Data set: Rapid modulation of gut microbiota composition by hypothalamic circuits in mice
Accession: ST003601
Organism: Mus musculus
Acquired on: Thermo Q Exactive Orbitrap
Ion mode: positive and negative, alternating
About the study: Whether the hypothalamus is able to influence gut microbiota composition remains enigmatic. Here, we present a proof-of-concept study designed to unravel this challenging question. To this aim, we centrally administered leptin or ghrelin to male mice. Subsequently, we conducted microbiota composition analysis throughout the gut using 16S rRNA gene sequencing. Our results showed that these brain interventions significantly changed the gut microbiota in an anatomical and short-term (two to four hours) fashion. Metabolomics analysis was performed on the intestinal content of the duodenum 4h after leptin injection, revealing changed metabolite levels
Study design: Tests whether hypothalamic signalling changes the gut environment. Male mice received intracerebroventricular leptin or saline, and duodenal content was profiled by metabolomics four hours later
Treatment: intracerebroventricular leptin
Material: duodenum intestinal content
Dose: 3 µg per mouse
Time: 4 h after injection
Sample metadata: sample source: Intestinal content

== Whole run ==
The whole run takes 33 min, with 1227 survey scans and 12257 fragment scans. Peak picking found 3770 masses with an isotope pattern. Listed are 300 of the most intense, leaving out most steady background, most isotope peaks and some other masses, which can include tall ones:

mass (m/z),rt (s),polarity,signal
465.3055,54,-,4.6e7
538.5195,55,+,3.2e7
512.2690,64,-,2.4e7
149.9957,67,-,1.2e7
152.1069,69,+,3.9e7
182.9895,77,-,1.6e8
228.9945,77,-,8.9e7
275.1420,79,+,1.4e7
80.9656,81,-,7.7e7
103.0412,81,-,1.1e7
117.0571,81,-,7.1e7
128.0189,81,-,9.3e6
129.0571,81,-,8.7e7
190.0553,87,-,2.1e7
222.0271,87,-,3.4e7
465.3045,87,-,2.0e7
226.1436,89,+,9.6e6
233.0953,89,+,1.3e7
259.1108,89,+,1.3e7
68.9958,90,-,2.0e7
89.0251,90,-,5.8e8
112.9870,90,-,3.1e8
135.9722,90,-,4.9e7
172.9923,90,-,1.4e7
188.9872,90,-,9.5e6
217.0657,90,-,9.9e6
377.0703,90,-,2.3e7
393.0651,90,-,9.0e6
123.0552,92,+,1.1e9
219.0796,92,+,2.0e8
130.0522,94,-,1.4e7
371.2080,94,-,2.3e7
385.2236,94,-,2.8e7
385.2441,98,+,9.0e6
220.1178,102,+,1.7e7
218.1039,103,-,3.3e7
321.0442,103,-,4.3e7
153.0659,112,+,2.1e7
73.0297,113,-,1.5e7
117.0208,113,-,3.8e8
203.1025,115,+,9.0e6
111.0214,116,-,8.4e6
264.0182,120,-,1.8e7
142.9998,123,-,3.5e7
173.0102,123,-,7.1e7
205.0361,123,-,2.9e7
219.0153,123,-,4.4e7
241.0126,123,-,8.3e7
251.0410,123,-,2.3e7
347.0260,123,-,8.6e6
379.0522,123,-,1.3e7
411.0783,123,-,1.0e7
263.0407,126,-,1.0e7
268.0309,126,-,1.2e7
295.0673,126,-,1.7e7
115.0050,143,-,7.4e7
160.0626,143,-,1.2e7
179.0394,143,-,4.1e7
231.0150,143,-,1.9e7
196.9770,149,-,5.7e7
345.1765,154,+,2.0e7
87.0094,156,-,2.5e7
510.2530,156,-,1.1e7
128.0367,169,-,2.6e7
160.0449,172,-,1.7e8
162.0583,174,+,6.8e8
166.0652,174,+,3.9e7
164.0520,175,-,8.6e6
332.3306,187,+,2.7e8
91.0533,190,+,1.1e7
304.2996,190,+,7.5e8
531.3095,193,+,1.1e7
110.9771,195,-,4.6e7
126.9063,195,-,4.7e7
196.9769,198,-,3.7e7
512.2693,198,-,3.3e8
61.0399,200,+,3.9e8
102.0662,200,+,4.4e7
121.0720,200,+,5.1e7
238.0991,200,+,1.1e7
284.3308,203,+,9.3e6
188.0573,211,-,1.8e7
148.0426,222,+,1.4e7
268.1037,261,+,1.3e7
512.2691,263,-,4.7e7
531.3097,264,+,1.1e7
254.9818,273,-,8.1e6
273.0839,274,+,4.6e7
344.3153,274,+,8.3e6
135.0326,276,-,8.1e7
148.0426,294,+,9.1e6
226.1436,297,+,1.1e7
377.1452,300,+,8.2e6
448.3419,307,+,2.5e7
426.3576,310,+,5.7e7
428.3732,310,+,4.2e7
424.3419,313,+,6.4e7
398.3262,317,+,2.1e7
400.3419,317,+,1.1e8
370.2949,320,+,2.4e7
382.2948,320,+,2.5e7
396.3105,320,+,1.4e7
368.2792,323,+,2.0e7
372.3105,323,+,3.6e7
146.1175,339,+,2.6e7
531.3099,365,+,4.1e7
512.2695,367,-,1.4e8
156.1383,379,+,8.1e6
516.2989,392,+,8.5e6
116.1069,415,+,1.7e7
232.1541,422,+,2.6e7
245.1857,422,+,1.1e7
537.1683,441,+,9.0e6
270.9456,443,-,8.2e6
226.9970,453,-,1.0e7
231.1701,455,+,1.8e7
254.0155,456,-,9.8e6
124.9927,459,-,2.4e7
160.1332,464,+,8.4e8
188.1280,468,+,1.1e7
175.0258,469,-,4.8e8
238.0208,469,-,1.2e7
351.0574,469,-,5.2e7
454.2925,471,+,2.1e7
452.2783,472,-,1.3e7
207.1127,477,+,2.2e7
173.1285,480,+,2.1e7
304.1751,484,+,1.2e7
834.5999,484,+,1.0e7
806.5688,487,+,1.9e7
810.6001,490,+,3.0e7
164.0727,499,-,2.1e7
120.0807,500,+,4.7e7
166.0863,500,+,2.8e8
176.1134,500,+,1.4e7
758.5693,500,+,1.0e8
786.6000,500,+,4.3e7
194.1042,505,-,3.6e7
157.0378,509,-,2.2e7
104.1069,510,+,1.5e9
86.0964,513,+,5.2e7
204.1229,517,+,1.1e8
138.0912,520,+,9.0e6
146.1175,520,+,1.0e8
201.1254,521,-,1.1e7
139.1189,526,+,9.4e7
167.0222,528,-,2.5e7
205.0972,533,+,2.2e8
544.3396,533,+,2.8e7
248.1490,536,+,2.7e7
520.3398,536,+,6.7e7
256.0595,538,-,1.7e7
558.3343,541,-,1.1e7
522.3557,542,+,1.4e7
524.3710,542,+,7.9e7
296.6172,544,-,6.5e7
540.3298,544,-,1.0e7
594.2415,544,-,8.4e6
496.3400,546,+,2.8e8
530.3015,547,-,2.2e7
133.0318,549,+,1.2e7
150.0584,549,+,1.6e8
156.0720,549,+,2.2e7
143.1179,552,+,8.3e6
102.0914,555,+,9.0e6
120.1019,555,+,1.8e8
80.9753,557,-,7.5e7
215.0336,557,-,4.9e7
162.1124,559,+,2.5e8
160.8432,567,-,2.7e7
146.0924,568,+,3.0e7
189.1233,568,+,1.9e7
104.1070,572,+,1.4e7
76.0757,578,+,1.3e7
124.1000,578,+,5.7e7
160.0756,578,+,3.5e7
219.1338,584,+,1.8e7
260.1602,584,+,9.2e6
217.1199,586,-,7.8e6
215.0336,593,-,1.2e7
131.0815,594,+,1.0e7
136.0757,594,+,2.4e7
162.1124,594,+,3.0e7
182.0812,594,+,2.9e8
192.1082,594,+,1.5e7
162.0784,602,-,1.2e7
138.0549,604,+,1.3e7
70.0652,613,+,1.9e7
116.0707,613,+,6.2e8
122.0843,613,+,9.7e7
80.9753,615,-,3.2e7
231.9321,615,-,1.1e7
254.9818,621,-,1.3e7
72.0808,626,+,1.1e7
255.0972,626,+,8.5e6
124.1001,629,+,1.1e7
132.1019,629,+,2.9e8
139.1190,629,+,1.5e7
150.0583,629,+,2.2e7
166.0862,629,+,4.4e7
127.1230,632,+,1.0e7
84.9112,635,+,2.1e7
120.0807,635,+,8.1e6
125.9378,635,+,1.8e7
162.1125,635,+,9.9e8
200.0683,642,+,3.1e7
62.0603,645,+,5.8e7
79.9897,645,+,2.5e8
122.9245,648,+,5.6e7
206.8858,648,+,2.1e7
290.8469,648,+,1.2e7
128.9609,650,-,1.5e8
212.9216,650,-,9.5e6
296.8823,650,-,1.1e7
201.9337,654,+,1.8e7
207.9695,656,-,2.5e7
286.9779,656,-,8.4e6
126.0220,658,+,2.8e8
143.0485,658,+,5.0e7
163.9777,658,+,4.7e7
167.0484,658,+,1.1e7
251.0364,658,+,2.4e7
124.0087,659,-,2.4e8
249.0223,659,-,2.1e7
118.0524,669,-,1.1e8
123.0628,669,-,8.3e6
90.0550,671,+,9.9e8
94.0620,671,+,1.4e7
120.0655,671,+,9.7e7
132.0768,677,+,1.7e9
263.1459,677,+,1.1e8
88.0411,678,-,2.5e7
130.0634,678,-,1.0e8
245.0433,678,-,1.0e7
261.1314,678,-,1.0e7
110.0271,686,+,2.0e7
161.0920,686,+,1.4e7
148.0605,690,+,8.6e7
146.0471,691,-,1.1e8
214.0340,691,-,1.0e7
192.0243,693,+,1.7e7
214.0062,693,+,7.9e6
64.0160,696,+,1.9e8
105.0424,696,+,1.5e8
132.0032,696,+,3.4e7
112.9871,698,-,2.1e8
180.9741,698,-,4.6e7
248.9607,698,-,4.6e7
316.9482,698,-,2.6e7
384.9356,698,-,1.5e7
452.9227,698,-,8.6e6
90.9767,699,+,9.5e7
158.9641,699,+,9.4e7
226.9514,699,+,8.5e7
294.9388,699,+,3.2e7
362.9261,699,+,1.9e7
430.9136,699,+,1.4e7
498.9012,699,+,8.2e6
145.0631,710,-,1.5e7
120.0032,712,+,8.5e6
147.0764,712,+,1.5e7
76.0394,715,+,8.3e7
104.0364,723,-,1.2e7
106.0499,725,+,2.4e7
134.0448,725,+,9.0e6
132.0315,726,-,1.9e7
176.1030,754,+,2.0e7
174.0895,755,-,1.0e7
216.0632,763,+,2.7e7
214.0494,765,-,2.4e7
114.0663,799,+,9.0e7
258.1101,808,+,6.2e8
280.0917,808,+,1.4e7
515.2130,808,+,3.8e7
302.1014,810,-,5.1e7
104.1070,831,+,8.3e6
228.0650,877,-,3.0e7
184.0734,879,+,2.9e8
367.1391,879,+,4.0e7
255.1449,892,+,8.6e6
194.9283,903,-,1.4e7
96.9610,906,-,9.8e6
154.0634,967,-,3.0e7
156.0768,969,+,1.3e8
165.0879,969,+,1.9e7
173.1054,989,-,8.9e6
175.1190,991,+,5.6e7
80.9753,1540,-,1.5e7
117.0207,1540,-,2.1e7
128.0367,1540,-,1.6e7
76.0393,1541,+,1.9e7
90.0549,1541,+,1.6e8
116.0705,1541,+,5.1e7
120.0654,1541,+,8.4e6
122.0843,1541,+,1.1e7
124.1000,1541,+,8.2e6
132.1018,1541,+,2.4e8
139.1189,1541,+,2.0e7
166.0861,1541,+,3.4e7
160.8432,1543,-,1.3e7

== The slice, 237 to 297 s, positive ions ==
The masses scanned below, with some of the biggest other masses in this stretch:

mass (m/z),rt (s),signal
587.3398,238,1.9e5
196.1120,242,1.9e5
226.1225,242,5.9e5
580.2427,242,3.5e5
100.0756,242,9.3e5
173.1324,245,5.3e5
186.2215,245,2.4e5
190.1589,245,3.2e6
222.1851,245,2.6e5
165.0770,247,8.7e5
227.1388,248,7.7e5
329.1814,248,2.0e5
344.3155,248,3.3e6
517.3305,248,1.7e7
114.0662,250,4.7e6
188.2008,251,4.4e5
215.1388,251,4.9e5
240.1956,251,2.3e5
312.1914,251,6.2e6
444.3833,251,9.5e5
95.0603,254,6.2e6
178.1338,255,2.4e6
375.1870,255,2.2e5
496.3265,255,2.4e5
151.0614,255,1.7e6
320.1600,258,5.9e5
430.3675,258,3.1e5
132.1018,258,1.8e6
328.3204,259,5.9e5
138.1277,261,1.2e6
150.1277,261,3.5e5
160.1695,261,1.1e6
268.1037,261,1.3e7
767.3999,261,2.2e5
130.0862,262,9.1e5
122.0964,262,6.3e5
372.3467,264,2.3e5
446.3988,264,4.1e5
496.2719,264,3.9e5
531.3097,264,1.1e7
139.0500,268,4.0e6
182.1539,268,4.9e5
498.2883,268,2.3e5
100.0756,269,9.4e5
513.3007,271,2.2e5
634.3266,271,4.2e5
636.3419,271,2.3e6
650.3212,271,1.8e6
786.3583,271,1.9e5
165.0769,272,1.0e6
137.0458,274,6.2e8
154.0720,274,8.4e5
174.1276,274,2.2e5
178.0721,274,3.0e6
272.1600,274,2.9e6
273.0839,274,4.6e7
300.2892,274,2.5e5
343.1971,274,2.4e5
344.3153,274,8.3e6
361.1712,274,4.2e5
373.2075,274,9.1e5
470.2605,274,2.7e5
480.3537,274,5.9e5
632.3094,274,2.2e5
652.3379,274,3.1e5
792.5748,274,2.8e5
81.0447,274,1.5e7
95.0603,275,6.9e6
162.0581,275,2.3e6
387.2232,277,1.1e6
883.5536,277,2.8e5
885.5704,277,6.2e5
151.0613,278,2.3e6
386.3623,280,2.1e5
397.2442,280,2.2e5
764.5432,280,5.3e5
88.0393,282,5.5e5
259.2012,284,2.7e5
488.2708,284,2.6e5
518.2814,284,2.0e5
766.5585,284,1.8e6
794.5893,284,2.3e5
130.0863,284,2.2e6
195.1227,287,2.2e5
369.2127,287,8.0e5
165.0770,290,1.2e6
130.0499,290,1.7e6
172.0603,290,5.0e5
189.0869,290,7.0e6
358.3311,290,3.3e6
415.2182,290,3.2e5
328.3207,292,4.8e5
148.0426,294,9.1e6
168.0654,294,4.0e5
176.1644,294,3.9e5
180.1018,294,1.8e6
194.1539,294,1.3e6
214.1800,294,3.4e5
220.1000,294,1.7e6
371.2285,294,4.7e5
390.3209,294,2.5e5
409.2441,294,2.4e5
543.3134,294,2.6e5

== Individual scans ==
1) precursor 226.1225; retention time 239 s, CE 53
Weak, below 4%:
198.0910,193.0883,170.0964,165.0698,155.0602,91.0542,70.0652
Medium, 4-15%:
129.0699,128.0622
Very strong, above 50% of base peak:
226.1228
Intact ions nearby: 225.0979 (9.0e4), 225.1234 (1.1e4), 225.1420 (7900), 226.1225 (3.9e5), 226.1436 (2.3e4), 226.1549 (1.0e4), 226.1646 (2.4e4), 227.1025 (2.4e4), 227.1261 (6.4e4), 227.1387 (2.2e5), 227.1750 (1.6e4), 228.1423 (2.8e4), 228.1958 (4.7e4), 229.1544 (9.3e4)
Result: C15H16NO+; most likely C15H15NO as [M+H]+. No structure assigned. (p = 0.83).
Peaks:
  70.0652: C4H8N+
  91.0542: C7H7+
  128.0622: C10H8+•
  129.0699: C10H9+
  165.0698: C13H9+
  170.0964: C12H12N+
  193.0883: C14H11N+•
  198.0910: C13H12NO+
  226.1228: C15H16NO+ (precursor)

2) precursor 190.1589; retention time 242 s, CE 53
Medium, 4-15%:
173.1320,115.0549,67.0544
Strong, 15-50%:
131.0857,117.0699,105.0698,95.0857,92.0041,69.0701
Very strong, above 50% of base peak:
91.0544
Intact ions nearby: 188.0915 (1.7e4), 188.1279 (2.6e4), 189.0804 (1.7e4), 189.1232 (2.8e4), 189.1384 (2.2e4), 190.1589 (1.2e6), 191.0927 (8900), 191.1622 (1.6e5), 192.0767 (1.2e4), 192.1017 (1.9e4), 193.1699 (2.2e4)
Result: The ion is C13H20N+. (p = 1.00).
Peaks:
  67.0544: C5H7+
  69.0701: C5H9+
  91.0544: C7H7+
  95.0857: C7H11+
  105.0698: C8H9+
  117.0699: C9H9+
  131.0857: C10H11+
  173.1320: C13H17+

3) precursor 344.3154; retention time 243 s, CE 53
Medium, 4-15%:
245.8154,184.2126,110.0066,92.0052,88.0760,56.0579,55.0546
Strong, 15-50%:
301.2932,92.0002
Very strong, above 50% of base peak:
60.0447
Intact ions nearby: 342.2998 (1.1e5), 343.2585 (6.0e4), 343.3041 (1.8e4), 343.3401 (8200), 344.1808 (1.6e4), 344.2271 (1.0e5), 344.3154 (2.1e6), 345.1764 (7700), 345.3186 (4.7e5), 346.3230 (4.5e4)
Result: Tentative composition C20H42NO3+. A better scan would help confirm this. (p = 0.72).
Peaks:
  55.0546: C4H7+
  60.0447: C2H6NO+
  88.0760: C4H10NO+

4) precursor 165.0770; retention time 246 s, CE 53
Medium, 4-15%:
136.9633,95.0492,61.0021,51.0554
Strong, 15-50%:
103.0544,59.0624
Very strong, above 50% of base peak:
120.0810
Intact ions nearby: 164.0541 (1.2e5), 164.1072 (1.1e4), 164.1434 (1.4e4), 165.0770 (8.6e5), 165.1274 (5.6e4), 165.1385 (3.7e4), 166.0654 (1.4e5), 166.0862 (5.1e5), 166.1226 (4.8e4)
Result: The ion is C7H9N4O+. A better scan would help confirm this. Much of the strong signal is not assigned to this ion.

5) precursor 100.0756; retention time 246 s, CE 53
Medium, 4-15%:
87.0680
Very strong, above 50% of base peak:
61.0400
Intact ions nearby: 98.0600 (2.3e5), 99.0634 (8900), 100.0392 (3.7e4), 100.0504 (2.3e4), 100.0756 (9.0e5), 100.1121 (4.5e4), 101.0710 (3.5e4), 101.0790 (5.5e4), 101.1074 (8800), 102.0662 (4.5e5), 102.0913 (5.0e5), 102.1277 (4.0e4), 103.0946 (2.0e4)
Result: Tentative composition C5H10NO+. Much of the strong signal is not assigned to this ion.

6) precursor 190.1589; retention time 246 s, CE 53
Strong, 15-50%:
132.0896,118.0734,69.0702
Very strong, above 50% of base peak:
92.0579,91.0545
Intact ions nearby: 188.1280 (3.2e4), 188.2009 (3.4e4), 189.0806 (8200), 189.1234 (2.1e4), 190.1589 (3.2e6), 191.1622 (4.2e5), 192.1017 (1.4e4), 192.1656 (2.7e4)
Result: The ion is C13H20N+. Much of the strong signal is not assigned to this ion.

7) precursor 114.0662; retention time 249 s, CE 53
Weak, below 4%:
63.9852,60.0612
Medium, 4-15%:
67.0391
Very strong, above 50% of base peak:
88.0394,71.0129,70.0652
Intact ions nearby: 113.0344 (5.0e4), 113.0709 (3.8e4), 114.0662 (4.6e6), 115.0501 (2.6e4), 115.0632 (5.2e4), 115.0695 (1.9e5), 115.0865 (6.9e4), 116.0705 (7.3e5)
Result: C4H8N3O+; most likely C4H7N3O as [M+H]+. No structure assigned. Much of the strong signal is not assigned to this ion.

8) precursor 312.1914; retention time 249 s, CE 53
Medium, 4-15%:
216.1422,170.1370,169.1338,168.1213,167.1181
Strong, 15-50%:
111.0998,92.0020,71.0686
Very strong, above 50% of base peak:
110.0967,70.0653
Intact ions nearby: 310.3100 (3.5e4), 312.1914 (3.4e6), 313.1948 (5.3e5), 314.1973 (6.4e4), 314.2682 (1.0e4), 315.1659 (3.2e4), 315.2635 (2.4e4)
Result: Tentative composition C15H26N3O4+. (p = 0.65).
Chance of each structure for C15H25N3O4 [M+H]+:
  Pro-Pro-Val, CC(C)C(NC(=O)C1CCCN1C(=O)C1CCCN1)C(=O)O, p=7%
  Val-pro-pro, CC(C)C(N)C(=O)N1CCCC1C(=O)N1CCCC1C(=O)O, p=3%
  other, p=90%
Peaks:
  70.0653: C4H8N+
  110.0967: C7H12N+
  167.1181: C9H15N2O+
  169.1338: C9H17N2O+

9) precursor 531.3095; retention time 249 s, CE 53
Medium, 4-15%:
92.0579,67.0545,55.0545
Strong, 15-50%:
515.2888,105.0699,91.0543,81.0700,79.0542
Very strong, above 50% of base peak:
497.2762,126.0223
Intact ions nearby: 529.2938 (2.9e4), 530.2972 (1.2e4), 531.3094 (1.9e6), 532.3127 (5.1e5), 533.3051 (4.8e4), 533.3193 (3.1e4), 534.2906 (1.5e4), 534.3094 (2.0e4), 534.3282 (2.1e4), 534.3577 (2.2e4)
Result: Tentative composition C26H47N2O7S+. Another ion of the same compound would help confirm this. (p = 0.68).
Peaks:
  55.0545: C4H7+
  67.0545: C5H7+
  79.0542: C6H7+
  81.0700: C6H9+
  91.0543: C7H7+
  105.0699: C8H9+
  126.0223: C2H8NO3S+

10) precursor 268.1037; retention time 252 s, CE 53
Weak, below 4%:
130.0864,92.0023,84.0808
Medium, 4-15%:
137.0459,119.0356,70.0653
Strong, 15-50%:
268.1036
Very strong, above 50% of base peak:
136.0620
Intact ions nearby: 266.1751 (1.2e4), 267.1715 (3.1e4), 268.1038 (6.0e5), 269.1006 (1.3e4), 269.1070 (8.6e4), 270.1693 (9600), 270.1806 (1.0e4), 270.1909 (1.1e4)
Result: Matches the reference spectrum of Adenosine. Formula C10H13N5O4, ion [M+H]+, structure Nc1ncnc2c1ncn2C1OC(CO)C(O)C1O.
Peaks:
  119.0356: C5H3N4+
  136.0620: C5H6N5+ protonated adenine
  137.0459: C5H5N4O+
  268.1036: C10H14N5O4+ (precursor)

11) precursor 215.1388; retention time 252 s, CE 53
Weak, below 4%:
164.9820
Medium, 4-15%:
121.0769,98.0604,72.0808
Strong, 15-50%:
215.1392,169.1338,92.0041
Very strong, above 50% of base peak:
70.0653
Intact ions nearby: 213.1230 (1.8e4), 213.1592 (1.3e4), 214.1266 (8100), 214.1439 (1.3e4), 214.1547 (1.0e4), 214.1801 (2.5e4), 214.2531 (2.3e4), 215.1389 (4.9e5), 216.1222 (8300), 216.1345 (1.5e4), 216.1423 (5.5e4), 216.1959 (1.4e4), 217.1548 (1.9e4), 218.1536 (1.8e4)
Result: C10H19N2O3+; most likely C10H18N2O3 as [M+H]+. No structure assigned. (p = 0.96). Likely class: Carboxylic acids and derivatives.
Chance of each structure for C10H18N2O3 [M+H]+:
  H-Pro-Val-OH, CC(C)C(NC(=O)C1CCCN1)C(=O)O, p=18%
  other, p=82%
Peaks:
  70.0653: C4H8N+
  72.0808: C4H10N+
  98.0604: C5H8NO+
  121.0769: C7H9N2+
  169.1338: C9H17N2O+
  215.1392: C10H19N2O3+ (precursor)

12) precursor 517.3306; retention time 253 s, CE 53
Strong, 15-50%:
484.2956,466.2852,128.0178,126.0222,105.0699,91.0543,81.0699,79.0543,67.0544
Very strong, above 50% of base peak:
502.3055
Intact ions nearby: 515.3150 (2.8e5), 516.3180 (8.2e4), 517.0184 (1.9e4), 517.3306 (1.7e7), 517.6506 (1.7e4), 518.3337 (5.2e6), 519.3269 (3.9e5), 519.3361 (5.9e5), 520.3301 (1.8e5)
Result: Tentative composition C26H49N2O6S+. (p = 0.88).
Peaks:
  67.0544: C5H7+
  79.0543: C6H7+
  81.0699: C6H9+
  91.0543: C7H7+
  105.0699: C8H9+
  126.0222: C2H8NO3S+
  466.2852: C25H42N2O4S+•

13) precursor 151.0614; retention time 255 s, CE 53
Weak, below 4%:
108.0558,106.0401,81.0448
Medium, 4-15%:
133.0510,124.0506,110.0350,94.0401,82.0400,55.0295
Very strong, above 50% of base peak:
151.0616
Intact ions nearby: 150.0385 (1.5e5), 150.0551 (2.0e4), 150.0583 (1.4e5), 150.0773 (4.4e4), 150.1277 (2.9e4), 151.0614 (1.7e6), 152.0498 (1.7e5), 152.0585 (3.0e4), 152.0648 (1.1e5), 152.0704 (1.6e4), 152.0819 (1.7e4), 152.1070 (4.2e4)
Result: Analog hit: Hypoxanthine | O=c1[nH]cnc2[nH]cnc12 | [M+H]+ | delta +14.0157 | +CH2. Ion C6H7N4O+, neutral C6H6N4O. The formula is firmer than the structure.
Peaks:
  55.0295: C2H3N2+
  81.0448: C4H5N2+
  82.0400: C3H4N3+
  94.0401: C4H4N3+
  106.0401: C5H4N3+
  108.0558: C5H6N3+
  110.0350: C4H4N3O+
  124.0506: C5H6N3O+
  133.0510: C6H5N4+
  151.0616: C6H7N4O+ (precursor)

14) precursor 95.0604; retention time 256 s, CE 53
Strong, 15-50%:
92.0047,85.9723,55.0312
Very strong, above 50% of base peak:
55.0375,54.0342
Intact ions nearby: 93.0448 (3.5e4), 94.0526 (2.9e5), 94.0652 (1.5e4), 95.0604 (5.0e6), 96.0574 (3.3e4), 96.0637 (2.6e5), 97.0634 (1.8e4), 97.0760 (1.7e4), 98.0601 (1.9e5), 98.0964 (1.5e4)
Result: The ion is C5H7N2+. May be an in-source fragment. Much of the strong signal is not assigned to this ion.

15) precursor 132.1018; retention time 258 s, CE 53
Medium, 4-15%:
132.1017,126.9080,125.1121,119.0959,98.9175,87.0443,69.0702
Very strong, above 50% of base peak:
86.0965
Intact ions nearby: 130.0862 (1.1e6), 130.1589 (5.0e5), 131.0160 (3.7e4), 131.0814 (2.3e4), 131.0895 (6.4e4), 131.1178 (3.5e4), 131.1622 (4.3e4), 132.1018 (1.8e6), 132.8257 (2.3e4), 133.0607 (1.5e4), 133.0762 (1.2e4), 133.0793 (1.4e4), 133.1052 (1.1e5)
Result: C6H14NO2+; most likely C6H13NO2 as [M+H]+. No structure assigned. (p = 0.98).
Chance of each structure for C6H13NO2 [M+H]+:
  Leucine, CC(C)CC(N)C(=O)O, p=27%
  Isoleucine, CCC(C)C(N)C(=O)O, p=7%
  Norleucine, CCCCC(N)C(=O)O, p=3%
  other, p=63%
Peaks:
  69.0702: C5H9+
  86.0965: C5H12N+
  87.0443: C4H7O2+
  132.1017: C6H14NO2+ (precursor)

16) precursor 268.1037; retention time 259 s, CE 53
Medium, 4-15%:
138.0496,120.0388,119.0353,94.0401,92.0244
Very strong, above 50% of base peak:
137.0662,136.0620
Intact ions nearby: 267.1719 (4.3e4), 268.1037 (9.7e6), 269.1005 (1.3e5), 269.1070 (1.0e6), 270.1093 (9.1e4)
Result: Tentatively Adenosine, Nc1ncnc2c1ncn2C1OC(CO)C(O)C1O (C10H13N5O4, [M+H]+). (p = 0.62).
Chance of each structure for C10H13N5O4 [M+H]+:
  Adenosine, Nc1ncnc2c1ncn2C1OC(CO)C(O)C1O, p=62%
  Nc1ncnc2c1ncn2C(CO)OC(C=O)CO, p=9%
  other, p=29%
Peaks:
  92.0244: C4H2N3+
  94.0401: C4H4N3+
  119.0353: C5H3N4+
  136.0620: C5H6N5+

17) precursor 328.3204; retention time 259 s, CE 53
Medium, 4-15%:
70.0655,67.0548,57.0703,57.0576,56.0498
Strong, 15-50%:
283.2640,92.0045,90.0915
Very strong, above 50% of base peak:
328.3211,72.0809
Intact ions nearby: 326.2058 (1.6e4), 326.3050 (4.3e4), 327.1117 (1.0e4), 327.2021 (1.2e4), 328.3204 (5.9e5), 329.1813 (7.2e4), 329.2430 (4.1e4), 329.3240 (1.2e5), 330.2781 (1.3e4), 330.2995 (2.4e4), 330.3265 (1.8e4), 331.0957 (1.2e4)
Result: C20H42NO2+; most likely C20H41NO2 as [M+H]+. No structure assigned. (p = 0.98). Likely class: Fatty Acyls.
Chance of each structure for C20H41NO2 [M+H]+:
  2-(dimethylamino)ethyl hexadecanoate, CCCCCCCCCCCCCCCC(=O)OCCN(C)C, p=16%
  1-(dimethylamino)ethyl hexadecanoate, CCCCCCCCCCCCCCCC(=O)OC(C)N(C)C, p=9%
  other, p=75%
Peaks:
  56.0498: C3H6N+
  57.0703: C4H9+
  67.0548: C5H7+
  70.0655: C4H8N+
  72.0809: C4H10N+
  90.0915: C4H12NO+
  283.2640: C18H35O2+
  328.3211: C20H42NO2+ (precursor)

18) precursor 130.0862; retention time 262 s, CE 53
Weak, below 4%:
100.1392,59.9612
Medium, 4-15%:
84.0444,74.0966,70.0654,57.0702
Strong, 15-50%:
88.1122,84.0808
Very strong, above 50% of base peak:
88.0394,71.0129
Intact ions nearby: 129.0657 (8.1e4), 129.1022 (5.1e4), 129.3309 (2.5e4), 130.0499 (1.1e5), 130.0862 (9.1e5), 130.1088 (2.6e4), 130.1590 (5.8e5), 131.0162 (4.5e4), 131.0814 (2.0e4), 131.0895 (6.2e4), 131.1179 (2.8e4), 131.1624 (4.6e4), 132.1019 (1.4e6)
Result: C6H12NO2+; most likely C6H11NO2 as [M+H]+. No structure assigned. (p = 0.93).
Chance of each structure for C6H11NO2 [M+H]+:
  CC(C)NC(=O)C=CO (in silico), p=9%
  3-propoxyprop-2-enamide, CCCOC=CC(N)=O, p=3%
  3-hydroxy-N-propylprop-2-enamide, CCCNC(=O)C=CO, p=3%
  other, p=85%
Peaks:
  57.0702: C4H9+
  70.0654: C4H8N+
  71.0129: C3H3O2+
  74.0966: C4H12N+
  84.0444: C4H6NO+
  84.0808: C5H10N+
  88.0394: C3H6NO2+

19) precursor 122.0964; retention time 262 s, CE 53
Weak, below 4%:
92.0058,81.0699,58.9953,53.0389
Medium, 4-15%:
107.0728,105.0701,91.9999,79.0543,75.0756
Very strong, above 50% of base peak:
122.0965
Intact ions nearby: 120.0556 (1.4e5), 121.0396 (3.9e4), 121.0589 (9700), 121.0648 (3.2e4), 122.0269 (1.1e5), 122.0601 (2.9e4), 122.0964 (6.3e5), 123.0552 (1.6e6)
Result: C8H12N+; most likely C8H11N as [M+H]+. No structure assigned. (p = 0.97).
Chance of each structure for C8H11N [M+H]+:
  2,4,6-Trimethylpyridine, Cc1cc(C)nc(C)c1, p=35%
  3,5-Xylidine, Cc1cc(C)cc(N)c1, p=4%
  2,3,6-trimethylpyridine, Cc1ccc(C)c(C)n1, p=3%
  other, p=58%
Peaks:
  53.0389: C4H5+
  79.0543: C6H7+
  81.0699: C6H9+
  105.0701: C8H9+
  107.0728: C7H9N+•
  122.0965: C8H12N+ (precursor)

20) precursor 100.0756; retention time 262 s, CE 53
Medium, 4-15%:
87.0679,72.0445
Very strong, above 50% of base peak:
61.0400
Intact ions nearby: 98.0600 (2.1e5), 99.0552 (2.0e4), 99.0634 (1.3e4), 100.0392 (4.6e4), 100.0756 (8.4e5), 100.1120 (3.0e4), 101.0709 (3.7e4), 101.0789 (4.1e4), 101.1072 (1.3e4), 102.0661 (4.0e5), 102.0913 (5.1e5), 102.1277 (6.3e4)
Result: The ion is C5H10NO+. A better scan would help confirm this. Much of the strong signal is not assigned to this ion.

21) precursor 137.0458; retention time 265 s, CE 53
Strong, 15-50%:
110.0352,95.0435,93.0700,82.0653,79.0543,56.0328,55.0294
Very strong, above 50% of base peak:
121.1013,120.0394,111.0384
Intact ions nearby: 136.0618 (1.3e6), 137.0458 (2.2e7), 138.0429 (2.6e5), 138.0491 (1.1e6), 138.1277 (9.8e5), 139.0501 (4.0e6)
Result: The ion is C5H5N4O+. A better scan would help confirm this. Much of the strong signal is not assigned to this ion.

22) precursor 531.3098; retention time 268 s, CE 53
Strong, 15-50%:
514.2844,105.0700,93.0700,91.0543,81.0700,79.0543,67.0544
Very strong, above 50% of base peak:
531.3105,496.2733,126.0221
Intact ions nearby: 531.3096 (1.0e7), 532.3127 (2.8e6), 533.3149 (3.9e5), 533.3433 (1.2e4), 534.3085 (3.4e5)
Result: Formula only (level 4): C26H43NO7S, [M+NH4]+.
Peaks:
  67.0544: C5H7+
  79.0543: C6H7+
  81.0700: C6H9+
  91.0543: C7H7+
  93.0700: C7H9+
  105.0700: C8H9+
  126.0221: C2H8NO3S+
  496.2733: C26H42NO6S+
  514.2844: C26H44NO7S+
  531.3105: C26H47N2O7S+ (precursor)

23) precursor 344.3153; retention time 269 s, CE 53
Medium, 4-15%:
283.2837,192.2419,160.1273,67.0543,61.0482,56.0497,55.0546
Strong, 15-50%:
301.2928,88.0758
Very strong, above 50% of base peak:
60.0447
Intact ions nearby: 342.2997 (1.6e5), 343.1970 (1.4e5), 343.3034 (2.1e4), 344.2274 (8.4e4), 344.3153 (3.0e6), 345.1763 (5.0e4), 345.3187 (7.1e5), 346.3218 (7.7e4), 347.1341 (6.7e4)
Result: C20H42NO3+; most likely C20H41NO3 as [M+H]+. No structure assigned. (p = 0.95).
Peaks:
  55.0546: C4H7+
  56.0497: C3H6N+
  60.0447: C2H6NO+
  67.0543: C5H7+
  88.0758: C4H10NO+

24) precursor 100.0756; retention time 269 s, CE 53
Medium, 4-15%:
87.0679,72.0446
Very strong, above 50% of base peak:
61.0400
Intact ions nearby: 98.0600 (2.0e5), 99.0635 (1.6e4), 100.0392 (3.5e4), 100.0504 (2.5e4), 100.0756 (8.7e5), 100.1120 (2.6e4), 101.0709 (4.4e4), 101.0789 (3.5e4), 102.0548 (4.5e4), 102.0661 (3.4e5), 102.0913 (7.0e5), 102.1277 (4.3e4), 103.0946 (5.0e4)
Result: Tentative composition C5H10NO+. May be an in-source fragment. Much of the strong signal is not assigned to this ion.

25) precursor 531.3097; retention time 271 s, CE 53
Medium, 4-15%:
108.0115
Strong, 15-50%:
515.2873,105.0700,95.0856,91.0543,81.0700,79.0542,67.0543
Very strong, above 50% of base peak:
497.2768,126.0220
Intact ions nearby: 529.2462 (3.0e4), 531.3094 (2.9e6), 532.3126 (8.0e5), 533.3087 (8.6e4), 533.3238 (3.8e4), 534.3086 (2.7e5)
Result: Small ions: 105.0700 C8H9+, 95.0856 C7H11+, 91.0543 C7H7+, 81.0700 C6H9+, 79.0542 C6H7+, 67.0543 C5H7+. Possible markers: 91.0543 (benzyl or tropylium). Formula: undetermined. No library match.

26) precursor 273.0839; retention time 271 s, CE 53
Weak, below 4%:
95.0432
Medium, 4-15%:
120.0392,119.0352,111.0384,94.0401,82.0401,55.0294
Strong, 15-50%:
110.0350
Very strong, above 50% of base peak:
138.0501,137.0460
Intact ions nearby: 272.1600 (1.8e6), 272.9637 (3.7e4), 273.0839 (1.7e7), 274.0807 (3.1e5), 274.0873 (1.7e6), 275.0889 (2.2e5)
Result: Appears at about the same time as scan 21, and together they fit one molecule, C5H4N4O, as [M+H]+ there and [2M+H]+ here. So this ion is probably C10H9N8O2+.
Peaks:
  55.0294: C2H3N2+
  82.0401: C3H4N3+
  94.0401: C4H4N3+
  110.0350: C4H4N3O+
  119.0352: C5H3N4+
  137.0460: C5H5N4O+

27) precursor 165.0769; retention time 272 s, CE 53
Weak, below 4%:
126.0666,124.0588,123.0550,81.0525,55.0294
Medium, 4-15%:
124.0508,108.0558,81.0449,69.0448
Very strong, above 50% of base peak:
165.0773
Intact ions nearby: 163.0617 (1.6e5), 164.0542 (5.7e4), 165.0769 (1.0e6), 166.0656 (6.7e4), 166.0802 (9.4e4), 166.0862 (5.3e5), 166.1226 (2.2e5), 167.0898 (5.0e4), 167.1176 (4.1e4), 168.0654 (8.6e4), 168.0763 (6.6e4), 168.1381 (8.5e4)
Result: The ion is C7H9N4O+. (p = 1.00).
Peaks:
  55.0294: C2H3N2+
  69.0448: C3H5N2+
  81.0449: C4H5N2+
  108.0558: C5H6N3+
  123.0550: C6H7N2O+
  124.0508: C5H6N3O+
  126.0666: C5H8N3O+
  165.0773: C7H9N4O+ (precursor)

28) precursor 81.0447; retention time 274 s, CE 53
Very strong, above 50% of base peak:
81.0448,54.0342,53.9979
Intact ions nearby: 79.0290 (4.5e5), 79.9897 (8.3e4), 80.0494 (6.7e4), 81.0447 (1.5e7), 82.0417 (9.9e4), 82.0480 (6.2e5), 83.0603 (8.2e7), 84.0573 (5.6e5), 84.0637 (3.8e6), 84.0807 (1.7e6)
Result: The ion is C4H5N2+. (p = 0.99).
Chance of each structure for C4H4N2 [M+H]+:
  Pyrimidine, c1cncnc1, p=14%
  Pyrazine, c1cnccn1, p=8%
  Pyridazine, c1ccnnc1, p=3%
  other, p=75%
Peaks:
  54.0342: C3H4N+
  81.0448: C4H5N2+ (precursor)

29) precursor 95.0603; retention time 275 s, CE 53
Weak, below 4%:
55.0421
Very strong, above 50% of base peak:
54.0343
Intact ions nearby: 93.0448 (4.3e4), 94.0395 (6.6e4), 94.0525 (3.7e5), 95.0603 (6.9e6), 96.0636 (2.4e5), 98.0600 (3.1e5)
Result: The ion is C5H7N2+. (p = 1.00).
Peaks:
  54.0343: C3H4N+

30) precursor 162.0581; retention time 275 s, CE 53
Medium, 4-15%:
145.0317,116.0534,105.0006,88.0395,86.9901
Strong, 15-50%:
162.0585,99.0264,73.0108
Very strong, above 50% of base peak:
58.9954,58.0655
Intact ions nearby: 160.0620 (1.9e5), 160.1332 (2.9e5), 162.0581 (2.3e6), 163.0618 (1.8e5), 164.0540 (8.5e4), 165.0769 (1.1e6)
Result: C6H12NO2S+; most likely C6H11NO2S as [M+H]+. No structure assigned. (p = 1.00). Likely class: Carboxylic acids and derivatives.
Chance of each structure for C6H11NO2S [M+H]+:
  CC1(C)NC(C(=O)O)CS1, p=29%
  2-ethyl-1,3-thiazolidine-4-carboxylic acid, CCC1NC(C(=O)O)CS1, p=24%
  6-methylthiomorpholine-3-carboxylic acid, CC1CNC(C(=O)O)CS1, p=4%
  other, p=43%
Peaks:
  58.0655: C3H8N+
  58.9954: C2H3S+
  73.0108: C3H5S+
  86.9901: C3H3OS+
  88.0395: C3H6NO2+
  99.0264: C5H7S+
  105.0006: C3H5O2S+
  116.0534: C5H10NS+
  145.0317: C6H9O2S+
  162.0585: C6H12NO2S+ (precursor)

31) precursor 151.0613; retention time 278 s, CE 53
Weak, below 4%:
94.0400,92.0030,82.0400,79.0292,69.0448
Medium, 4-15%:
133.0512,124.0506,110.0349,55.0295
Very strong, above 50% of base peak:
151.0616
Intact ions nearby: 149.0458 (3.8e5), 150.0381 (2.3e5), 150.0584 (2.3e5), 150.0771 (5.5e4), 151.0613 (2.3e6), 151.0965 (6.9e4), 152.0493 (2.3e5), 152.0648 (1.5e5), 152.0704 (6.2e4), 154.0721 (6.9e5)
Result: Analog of Hypoxanthine (O=c1[nH]cnc2[nH]cnc12); mass difference +14.0157, +CH2. So [M+H]+ of C6H6N4O. The scaffold is a hypothesis.
Peaks:
  55.0295: C2H3N2+
  69.0448: C3H5N2+
  79.0292: C4H3N2+
  82.0400: C3H4N3+
  94.0400: C4H4N3+
  110.0349: C4H4N3O+
  124.0506: C5H6N3O+
  133.0512: C6H5N4+
  151.0616: C6H7N4O+ (precursor)

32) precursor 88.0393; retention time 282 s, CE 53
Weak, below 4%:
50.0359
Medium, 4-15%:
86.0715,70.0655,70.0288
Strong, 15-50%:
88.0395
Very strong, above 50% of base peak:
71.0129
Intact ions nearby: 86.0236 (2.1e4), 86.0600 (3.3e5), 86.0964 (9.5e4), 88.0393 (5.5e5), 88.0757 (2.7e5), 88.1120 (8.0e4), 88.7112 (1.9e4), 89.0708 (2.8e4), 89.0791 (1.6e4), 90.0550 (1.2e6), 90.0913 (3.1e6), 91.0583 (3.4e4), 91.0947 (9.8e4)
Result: The ion is C3H6NO2+. (p = 1.00).
Peaks:
  70.0288: C3H4NO+
  71.0129: C3H3O2+
  88.0395: C3H6NO2+ (precursor)

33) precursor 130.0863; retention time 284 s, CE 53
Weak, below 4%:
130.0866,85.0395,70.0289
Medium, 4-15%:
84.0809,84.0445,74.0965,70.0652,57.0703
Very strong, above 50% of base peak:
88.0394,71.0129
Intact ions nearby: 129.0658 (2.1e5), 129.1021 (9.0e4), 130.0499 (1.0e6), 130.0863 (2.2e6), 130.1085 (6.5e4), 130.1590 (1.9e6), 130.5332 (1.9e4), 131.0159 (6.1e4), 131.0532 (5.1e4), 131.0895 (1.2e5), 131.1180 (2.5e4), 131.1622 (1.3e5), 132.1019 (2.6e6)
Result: C6H12NO2+; most likely C6H11NO2 as [M+H]+. No structure assigned. (p = 0.95).
Chance of each structure for C6H11NO2 [M+H]+:
  CC(C)NC(=O)C=CO (in silico), p=9%
  3-propoxyprop-2-enamide, CCCOC=CC(N)=O, p=3%
  3-hydroxy-N-propylprop-2-enamide, CCCNC(=O)C=CO, p=3%
  other, p=85%
Peaks:
  57.0703: C4H9+
  70.0652: C4H8N+
  71.0129: C3H3O2+
  74.0965: C4H12N+
  84.0445: C4H6NO+
  84.0809: C5H10N+
  88.0394: C3H6NO2+
  130.0866: C6H12NO2+ (precursor)

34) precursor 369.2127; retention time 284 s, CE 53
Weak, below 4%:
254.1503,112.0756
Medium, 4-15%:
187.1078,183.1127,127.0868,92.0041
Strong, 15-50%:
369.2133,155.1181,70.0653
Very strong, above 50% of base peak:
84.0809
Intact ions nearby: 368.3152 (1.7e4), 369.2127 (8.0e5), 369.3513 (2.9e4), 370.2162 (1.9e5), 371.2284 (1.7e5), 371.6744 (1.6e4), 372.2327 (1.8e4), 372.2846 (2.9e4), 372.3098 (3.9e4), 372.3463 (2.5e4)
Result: Small ions: 155.1181 C8H15N2O+, 127.0868 C6H11N2O+, 84.0809 C5H10N+, 70.0653 C4H8N+. Possible markers: 84.0809 (lysine or pipecolate immonium), 70.0653 (proline immonium). Ranked ion formulas (unconfirmed): C17H29N4O5+, score 0.13. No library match.

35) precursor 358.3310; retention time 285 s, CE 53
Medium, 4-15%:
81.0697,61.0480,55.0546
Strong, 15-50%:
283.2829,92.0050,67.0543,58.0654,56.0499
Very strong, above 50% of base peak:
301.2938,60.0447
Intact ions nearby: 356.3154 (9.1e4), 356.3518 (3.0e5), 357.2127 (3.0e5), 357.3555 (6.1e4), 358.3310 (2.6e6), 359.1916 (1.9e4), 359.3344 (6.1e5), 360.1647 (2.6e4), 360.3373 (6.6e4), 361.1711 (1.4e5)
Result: The ion is C21H44NO3+. (p = 0.93).
Peaks:
  55.0546: C4H7+
  56.0499: C3H6N+
  58.0654: C3H8N+
  60.0447: C2H6NO+
  67.0543: C5H7+
  81.0697: C6H9+

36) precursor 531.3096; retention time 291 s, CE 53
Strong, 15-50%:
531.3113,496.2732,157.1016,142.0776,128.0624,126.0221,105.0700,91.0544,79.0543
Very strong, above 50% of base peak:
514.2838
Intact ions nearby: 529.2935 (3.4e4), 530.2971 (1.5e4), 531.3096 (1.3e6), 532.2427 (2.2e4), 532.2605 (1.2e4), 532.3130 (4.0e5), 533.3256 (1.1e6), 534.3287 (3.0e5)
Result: Tentative composition C26H47N2O7S+. Another ion of the same compound would help confirm this. (p = 0.60).
Peaks:
  79.0543: C6H7+
  91.0544: C7H7+
  105.0700: C8H9+
  126.0221: C2H8NO3S+
  128.0624: C10H8+•
  142.0776: C11H10+•
  157.1016: C12H13+
  496.2732: C26H42NO6S+
  514.2838: C26H44NO7S+
  531.3113: C26H47N2O7S+ (precursor)

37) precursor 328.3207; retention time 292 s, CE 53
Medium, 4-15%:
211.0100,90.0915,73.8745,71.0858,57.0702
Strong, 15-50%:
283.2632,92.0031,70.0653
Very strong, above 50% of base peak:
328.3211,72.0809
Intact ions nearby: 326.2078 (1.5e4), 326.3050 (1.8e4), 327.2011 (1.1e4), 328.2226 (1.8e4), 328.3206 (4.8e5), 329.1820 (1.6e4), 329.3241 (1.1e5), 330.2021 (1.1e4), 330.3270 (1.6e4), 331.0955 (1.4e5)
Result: C20H42NO2+; most likely C20H41NO2 as [M+H]+. No structure assigned. (p = 0.97).
Chance of each structure for C20H41NO2 [M+H]+:
  2-(dimethylamino)ethyl hexadecanoate, CCCCCCCCCCCCCCCC(=O)OCCN(C)C, p=16%
  1-(dimethylamino)ethyl hexadecanoate, CCCCCCCCCCCCCCCC(=O)OC(C)N(C)C, p=9%
  other, p=75%
Peaks:
  57.0702: C4H9+
  70.0653: C4H8N+
  71.0858: C5H11+
  72.0809: C4H10N+
  90.0915: C4H12NO+
  283.2632: C18H35O2+
  328.3211: C20H42NO2+ (precursor)

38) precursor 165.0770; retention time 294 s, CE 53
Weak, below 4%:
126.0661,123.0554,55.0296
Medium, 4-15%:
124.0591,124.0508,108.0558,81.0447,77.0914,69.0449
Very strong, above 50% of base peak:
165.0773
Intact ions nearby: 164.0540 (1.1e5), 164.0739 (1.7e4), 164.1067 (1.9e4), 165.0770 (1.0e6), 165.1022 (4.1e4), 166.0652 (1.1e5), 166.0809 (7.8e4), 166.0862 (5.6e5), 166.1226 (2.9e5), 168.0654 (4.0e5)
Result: The ion is C7H9N4O+. (p = 1.00).
Peaks:
  55.0296: C2H3N2+
  69.0449: C3H5N2+
  81.0447: C4H5N2+
  108.0558: C5H6N3+
  123.0554: C6H7N2O+
  124.0508: C5H6N3O+
  126.0661: C5H8N3O+
  165.0773: C7H9N4O+ (precursor)

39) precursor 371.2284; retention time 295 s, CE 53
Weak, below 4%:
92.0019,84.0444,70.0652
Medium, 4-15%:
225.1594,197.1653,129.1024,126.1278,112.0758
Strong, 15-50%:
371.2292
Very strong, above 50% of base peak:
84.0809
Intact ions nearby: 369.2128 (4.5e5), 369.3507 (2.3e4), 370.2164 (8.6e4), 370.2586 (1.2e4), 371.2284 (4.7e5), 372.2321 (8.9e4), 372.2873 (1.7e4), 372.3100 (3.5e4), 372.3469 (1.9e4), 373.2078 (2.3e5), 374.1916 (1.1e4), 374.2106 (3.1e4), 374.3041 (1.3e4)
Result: Tentative composition C17H31N4O5+. This spectrum alone may not be enough to confirm it. (p = 0.59).
Peaks:
  84.0809: C5H10N+
  112.0758: C6H10NO+
  126.1278: C8H16N+
  129.1024: C6H13N2O+
  197.1653: C11H21N2O+
  225.1594: C12H21N2O2+
  371.2292: C17H31N4O5+ (precursor)

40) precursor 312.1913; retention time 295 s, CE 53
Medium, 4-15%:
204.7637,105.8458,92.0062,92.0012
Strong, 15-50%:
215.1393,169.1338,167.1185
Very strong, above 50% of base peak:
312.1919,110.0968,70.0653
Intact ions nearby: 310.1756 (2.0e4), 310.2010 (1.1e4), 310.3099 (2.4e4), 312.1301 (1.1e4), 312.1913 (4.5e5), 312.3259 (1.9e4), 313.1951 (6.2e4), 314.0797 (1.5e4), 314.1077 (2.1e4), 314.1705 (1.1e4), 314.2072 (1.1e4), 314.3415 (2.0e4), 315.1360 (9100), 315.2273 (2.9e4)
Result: Tentative composition C15H26N3O4+. (p = 0.50).
Chance of each structure for C15H25N3O4 [M+H]+:
  Pro-Pro-Val, CC(C)C(NC(=O)C1CCCN1C(=O)C1CCCN1)C(=O)O, p=21%
  other, p=79%
Peaks:
  70.0653: C4H8N+
  92.0012: C4N2O+•
  110.0968: C7H12N+
  167.1185: C9H15N2O+
  169.1338: C9H17N2O+
  215.1393: C10H19N2O3+
  312.1919: C15H26N3O4+ (precursor)

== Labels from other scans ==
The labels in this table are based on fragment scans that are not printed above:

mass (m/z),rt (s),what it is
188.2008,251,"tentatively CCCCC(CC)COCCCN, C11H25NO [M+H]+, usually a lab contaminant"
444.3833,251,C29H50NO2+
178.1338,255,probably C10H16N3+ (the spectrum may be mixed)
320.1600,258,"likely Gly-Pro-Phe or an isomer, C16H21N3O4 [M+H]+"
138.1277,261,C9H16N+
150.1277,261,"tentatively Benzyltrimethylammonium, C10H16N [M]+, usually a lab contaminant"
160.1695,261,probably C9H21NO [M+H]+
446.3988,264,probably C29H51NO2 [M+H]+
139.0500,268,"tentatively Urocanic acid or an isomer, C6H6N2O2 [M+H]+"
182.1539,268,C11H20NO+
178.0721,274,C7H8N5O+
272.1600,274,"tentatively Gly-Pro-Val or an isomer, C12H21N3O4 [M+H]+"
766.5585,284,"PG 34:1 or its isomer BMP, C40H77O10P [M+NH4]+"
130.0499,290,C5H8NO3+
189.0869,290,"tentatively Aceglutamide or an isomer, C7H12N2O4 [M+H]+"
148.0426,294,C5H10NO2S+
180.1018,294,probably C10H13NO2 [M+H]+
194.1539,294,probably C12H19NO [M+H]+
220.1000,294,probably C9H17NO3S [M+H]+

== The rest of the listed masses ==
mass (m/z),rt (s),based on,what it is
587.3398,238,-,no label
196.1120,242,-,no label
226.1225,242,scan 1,probably C15H15NO [M+H]+
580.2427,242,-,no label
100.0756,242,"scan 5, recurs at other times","tentatively C5H10NO+ (the spectrum may be mixed) (perhaps background, or a peak's tail)"
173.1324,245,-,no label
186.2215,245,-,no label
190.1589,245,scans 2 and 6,C13H20N+
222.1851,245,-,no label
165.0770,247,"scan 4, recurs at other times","probably C7H9N4O+ (the spectrum may be mixed) (perhaps background, or a peak's tail)"
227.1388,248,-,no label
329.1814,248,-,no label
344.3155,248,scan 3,tentatively C20H42NO3+
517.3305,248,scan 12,tentatively C26H49N2O6S+
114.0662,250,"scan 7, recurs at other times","probably C4H7N3O [M+H]+ (the spectrum may be mixed) (perhaps background, or a peak's tail)"
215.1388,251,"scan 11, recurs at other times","probably C10H18N2O3 [M+H]+ (perhaps background, or a peak's tail)"
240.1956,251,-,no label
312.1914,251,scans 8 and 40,tentatively C15H26N3O4+
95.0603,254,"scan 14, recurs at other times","probably C5H7N2+ (the spectrum may be mixed) (perhaps background, or a peak's tail)"
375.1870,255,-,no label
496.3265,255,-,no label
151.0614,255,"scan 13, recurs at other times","probably C6H6N4O [M+H]+ (perhaps background, or a peak's tail)"
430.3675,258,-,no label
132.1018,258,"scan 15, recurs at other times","probably C6H13NO2 [M+H]+ (perhaps background, or a peak's tail)"
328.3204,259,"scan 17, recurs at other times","probably C20H41NO2 [M+H]+ (perhaps background, or a peak's tail)"
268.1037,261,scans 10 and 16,"putatively Adenosine, C10H13N5O4 [M+H]+"
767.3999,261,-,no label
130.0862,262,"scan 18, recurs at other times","probably C6H11NO2 [M+H]+ (perhaps background, or a peak's tail)"
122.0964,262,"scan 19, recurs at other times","probably C8H11N [M+H]+ (perhaps background, or a peak's tail)"
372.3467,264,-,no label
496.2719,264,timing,probably [M+H-H2O]+ of the molecule that gives 531.3097 (C26H43NO7S)
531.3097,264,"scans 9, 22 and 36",probably C26H43NO7S [M+NH4]+
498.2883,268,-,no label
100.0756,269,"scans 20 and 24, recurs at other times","probably C5H10NO+ (the spectrum may be mixed) (perhaps background, or a peak's tail)"
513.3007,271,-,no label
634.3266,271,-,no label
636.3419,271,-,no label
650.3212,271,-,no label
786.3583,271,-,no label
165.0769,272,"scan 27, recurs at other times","C7H9N4O+ (perhaps background, or a peak's tail)"
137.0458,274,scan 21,"probably C5H5N4O+ (the spectrum may be mixed), which with 154.0720 and 273.0839 fits [M+H]+ of C5H4N4O"
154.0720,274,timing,probably [M+NH4]+ of the molecule that gives 137.0458 (C5H4N4O)
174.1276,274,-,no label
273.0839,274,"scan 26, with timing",probably [2M+H]+ of the molecule that gives 137.0458 (C5H4N4O)
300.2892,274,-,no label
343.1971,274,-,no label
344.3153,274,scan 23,probably C20H41NO3 [M+H]+
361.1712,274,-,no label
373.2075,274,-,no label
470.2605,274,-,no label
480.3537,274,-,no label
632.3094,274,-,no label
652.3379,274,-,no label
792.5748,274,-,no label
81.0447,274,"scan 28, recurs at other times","C4H5N2+ (perhaps background, or a peak's tail)"
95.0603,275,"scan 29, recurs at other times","C5H7N2+ (perhaps background, or a peak's tail)"
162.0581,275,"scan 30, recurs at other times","probably C6H11NO2S [M+H]+ (perhaps background, or a peak's tail)"
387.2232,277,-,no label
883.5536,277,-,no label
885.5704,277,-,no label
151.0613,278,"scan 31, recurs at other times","probably C6H6N4O [M+H]+ (perhaps background, or a peak's tail)"
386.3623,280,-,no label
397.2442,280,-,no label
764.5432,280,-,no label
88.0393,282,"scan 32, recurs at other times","C3H6NO2+ (perhaps background, or a peak's tail)"
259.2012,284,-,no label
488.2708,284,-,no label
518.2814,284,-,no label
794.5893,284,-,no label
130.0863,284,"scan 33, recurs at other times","probably C6H11NO2 [M+H]+ (perhaps background, or a peak's tail)"
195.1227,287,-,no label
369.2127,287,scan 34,no label
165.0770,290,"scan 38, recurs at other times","C7H9N4O+ (perhaps background, or a peak's tail)"
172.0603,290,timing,probably [M+H-NH3]+ of the molecule that gives 189.0869 (tentatively Aceglutamide or an isomer)
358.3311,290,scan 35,C21H44NO3+
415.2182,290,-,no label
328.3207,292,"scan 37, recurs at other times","probably C20H41NO2 [M+H]+ (perhaps background, or a peak's tail)"
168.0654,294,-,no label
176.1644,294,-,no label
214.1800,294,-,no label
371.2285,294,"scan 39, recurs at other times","tentatively C17H31N4O5+ (perhaps background, or a peak's tail)"
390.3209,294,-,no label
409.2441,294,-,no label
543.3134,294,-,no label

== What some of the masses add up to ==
- At 264 s, 2 masses probably come from one molecule, C26H43NO7S: 531.3097 [M+NH4]+ and 496.2719 [M+H-H2O]+.
- At 274 s, 3 masses probably come from one molecule, C5H4N4O: 137.0458 [M+H]+, 154.0720 [M+NH4]+ and 273.0839 [2M+H]+.
- At 290 s, 2 masses probably come from one molecule, tentatively Aceglutamide or an isomer (C7H12N2O4): 189.0869 [M+H]+ and 172.0603 [M+H-NH3]+.